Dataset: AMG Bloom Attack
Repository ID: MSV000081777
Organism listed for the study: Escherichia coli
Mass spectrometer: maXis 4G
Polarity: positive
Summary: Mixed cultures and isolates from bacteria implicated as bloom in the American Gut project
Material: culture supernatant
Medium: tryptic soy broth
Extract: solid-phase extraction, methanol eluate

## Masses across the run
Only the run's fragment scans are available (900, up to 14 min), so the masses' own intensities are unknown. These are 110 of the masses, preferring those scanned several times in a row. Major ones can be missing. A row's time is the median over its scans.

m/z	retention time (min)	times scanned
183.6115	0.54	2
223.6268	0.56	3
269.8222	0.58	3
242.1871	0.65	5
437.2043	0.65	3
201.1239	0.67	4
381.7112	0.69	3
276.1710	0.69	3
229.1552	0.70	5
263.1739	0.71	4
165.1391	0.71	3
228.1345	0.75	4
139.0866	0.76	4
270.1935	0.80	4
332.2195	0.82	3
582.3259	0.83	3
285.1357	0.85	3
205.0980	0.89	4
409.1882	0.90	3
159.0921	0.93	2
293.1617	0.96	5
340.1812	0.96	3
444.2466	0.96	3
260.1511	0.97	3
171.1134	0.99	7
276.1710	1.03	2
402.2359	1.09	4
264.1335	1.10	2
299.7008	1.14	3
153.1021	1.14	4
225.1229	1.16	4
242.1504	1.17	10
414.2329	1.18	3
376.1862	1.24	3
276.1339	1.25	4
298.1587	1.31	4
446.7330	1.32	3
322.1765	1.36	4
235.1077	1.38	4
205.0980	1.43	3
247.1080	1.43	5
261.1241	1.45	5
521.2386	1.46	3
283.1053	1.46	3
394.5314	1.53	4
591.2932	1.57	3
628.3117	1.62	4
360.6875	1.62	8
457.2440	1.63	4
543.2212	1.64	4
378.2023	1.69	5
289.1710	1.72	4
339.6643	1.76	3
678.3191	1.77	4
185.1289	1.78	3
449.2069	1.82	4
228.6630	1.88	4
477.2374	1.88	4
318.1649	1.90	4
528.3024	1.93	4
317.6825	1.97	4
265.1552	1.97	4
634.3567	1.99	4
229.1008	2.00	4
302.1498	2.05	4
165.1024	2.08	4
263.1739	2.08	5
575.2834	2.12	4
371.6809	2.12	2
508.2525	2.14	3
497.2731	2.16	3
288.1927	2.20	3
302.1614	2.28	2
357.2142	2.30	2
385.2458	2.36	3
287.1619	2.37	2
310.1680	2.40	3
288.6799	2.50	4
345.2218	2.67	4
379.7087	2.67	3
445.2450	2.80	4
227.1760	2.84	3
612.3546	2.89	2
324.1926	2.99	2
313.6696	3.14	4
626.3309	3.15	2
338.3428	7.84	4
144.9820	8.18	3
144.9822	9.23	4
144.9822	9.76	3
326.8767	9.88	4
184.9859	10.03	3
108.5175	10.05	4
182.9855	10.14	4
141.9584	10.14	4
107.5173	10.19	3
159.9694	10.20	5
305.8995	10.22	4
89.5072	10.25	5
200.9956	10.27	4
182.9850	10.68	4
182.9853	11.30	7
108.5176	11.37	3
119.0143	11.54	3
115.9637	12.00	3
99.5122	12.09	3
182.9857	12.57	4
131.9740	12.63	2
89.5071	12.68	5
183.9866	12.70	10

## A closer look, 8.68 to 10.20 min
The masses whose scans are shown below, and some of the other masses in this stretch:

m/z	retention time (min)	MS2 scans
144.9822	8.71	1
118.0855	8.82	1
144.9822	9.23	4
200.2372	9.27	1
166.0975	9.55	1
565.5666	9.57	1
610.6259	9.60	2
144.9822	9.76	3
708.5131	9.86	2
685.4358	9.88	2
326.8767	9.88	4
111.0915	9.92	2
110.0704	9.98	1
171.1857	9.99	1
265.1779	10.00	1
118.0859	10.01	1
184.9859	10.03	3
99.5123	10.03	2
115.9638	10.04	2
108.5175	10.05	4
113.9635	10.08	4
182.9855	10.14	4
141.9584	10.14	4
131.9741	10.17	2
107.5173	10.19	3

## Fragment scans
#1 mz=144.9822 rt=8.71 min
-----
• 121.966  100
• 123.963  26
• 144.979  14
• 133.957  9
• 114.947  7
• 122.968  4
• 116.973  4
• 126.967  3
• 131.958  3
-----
Likely inorganic or metal-containing ion. Confidence 0.80.

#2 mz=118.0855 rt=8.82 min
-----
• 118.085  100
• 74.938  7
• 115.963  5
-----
Tentative composition C5H12NO2+. A better scan would help confirm this.

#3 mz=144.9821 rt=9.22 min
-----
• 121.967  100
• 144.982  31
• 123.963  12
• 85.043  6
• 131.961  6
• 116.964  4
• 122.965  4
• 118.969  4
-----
Likely inorganic or metal-containing ion. Confidence 0.80.

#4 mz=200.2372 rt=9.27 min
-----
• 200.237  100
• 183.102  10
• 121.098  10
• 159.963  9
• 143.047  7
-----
Tentative composition C13H30N+.

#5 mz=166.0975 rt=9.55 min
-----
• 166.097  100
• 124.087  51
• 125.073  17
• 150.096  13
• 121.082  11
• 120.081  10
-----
Tentative composition C8H12N3O+. Confidence 0.60.
Peak formulas, by exact mass: 166.097 = precursor; 124.087 = C6H10N3+ (C2H2O lost)

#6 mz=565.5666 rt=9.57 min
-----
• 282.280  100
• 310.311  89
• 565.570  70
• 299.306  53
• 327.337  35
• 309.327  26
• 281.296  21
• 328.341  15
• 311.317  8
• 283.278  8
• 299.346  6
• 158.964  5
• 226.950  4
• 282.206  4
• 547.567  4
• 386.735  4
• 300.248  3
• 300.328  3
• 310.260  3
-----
Likely N-[2-(hexadecanoylamino)ethyl]octadecanamide, CCCCCCCCCCCCCCCCCC(=O)NCCNC(=O)CCCCCCCCCCCCCCC or a close isomer (C36H72N2O2, [M+H]+). Confidence 0.72.
Peak formulas, by exact mass: 565.570 = precursor; 327.337 = C20H43N2O+; 310.311 = C20H40NO+; 309.327 = C20H41N2+; 299.306 = C18H39N2O+; 282.280 = C18H36NO+; 281.296 = C18H37N2+

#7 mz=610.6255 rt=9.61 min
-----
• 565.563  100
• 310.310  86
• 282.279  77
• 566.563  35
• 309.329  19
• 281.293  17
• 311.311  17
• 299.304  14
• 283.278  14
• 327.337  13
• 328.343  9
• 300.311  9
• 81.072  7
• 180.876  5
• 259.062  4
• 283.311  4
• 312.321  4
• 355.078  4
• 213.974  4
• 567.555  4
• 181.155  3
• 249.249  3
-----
Tentative composition C38H80N3O2+. Another ion of the same compound would help confirm this. Confidence 0.83.
Peak formulas, by exact mass: 566.563 = C35H72N3O2+ (C3H8 lost); 565.563 = C36H73N2O2+ (C2H7N lost); 327.337 = C20H43N2O+; 310.310 = C20H40NO+; 309.329 = C20H41N2+; 299.304 = C18H39N2O+; 282.279 = C18H36NO+; 281.293 = C18H37N2+

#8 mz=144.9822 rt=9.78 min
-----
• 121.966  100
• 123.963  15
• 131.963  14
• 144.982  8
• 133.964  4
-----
Likely inorganic or metal-containing ion. Confidence 0.80.

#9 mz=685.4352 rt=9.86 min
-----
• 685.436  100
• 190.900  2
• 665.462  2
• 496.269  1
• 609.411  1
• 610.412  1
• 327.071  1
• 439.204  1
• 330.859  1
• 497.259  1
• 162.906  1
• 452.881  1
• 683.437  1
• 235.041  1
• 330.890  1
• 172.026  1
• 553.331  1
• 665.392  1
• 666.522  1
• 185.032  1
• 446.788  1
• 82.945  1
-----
Tentative composition C42H63NaO4P+. Another ion of the same compound would help confirm this.

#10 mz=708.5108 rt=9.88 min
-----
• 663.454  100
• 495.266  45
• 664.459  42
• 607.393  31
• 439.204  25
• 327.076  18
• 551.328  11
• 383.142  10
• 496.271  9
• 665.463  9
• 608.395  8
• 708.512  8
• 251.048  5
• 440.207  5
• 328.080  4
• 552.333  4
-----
Precursor loses C2H7N to 663.454. Tentative formulas, best first: C37H75NO9P+ 0.09. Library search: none.

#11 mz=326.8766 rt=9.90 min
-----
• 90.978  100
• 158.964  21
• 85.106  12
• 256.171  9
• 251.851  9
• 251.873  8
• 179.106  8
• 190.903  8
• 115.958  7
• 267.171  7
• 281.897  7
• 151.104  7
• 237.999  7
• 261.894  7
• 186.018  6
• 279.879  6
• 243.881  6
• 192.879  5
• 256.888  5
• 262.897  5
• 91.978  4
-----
Probably not a sample metabolite as such: salt cluster ion, C2H6O6Cl2Na4K+. A better scan would help confirm this. Confidence 0.92.

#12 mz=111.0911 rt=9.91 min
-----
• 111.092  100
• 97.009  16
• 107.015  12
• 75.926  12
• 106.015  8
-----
Tentative composition C6H11N2+.

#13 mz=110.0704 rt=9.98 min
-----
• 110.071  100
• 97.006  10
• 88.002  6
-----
The ion is C5H8N3+. A better scan would help confirm this.

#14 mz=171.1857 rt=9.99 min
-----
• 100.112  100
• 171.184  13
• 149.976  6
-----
The ion is C10H23N2+. A better scan would help confirm this. Confidence 0.97.
Peak formulas, by exact mass: 171.184 = precursor; 100.112 = C6H14N+ (C4H9N lost)

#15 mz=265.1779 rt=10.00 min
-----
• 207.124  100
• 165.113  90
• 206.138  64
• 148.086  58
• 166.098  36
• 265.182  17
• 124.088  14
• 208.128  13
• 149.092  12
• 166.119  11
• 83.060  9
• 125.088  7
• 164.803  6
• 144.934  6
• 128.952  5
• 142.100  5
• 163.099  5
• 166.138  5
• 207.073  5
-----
Tentative composition C12H21N6O+. Another ion of the same compound would help confirm this. Confidence 0.63.
Peak formulas, by exact mass: 207.124 = C10H15N4O+ (C2H6N2 lost); 206.138 = C10H16N5+ (C2H5NO lost); 166.098 = C8H12N3O+ (C4H9N3 lost); 165.113 = C8H13N4+ (C4H8N2O lost); 148.086 = C8H10N3+ (C4H11N3O lost); 83.060 = C4H7N2+ (C8H14N4O lost)

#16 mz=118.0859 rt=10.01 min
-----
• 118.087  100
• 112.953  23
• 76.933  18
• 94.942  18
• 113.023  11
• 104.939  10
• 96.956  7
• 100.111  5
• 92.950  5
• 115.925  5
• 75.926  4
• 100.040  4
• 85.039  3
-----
The ion is C5H12NO2+. A better scan would help confirm this.

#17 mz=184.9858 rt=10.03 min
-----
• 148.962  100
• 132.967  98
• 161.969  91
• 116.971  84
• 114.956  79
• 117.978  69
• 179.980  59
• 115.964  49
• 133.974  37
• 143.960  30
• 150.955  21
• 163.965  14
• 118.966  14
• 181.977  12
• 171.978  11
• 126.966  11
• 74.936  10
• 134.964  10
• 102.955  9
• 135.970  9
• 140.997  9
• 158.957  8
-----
Likely inorganic or metal-containing ion. Confidence 0.80.

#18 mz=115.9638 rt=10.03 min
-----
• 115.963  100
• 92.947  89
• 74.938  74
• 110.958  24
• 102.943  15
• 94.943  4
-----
Likely inorganic or metal-containing ion. Confidence 0.80.

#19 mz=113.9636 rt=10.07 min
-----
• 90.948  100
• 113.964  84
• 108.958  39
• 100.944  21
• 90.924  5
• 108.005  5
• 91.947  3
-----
Likely inorganic or metal-containing ion. Confidence 0.80.

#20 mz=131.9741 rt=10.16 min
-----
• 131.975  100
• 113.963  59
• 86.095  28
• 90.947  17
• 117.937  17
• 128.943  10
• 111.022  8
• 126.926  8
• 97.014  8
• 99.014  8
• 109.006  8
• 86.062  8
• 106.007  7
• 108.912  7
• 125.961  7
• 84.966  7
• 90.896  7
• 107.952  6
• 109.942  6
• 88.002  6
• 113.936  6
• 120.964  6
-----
Likely inorganic or metal-containing ion. A better scan would help confirm this. Confidence 0.78.

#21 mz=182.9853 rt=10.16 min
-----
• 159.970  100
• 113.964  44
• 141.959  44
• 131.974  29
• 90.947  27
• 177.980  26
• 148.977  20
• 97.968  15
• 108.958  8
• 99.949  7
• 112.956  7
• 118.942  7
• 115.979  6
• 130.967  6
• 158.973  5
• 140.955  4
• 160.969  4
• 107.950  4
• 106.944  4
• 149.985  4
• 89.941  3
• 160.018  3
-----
Likely inorganic or metal-containing ion. Confidence 0.80.

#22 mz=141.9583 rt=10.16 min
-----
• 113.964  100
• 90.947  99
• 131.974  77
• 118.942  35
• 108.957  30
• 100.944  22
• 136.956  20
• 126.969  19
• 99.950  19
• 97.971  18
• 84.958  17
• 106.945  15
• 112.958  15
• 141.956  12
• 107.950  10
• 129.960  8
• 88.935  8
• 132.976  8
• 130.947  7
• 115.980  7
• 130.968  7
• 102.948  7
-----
Likely inorganic or metal-containing ion. Confidence 0.80.

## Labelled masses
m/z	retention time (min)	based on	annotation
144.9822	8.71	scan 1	probably an inorganic or metal-containing ion
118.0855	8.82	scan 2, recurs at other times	tentatively C5H12NO2+ (perhaps background, or a peak's tail)
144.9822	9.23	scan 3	probably an inorganic or metal-containing ion
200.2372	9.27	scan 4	tentatively C13H30N+
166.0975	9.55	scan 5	tentatively C8H12N3O+
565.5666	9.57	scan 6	likely N-[2-(hexadecanoylamino)ethyl]octadecanamide or an isomer, C36H72N2O2 [M+H]+, usually a lab contaminant
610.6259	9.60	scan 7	tentatively C38H80N3O2+
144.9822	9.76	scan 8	probably an inorganic or metal-containing ion
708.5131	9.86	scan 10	unknown
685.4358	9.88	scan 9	tentatively C42H63NaO4P+
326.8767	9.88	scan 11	probably a salt cluster ion
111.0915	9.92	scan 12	tentatively C6H11N2+
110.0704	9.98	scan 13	probably C5H8N3+
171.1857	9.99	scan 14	probably C10H23N2+
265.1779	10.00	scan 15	tentatively C12H21N6O+
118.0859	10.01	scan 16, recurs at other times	probably C5H12NO2+ (perhaps background, or a peak's tail)
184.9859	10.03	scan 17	probably an inorganic or metal-containing ion
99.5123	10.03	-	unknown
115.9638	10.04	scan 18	probably an inorganic or metal-containing ion
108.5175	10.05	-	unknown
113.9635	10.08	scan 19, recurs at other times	probably an inorganic or metal-containing ion (perhaps background, or a peak's tail)
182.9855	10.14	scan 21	probably an inorganic or metal-containing ion
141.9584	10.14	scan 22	probably an inorganic or metal-containing ion
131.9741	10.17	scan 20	probably an inorganic or metal-containing ion
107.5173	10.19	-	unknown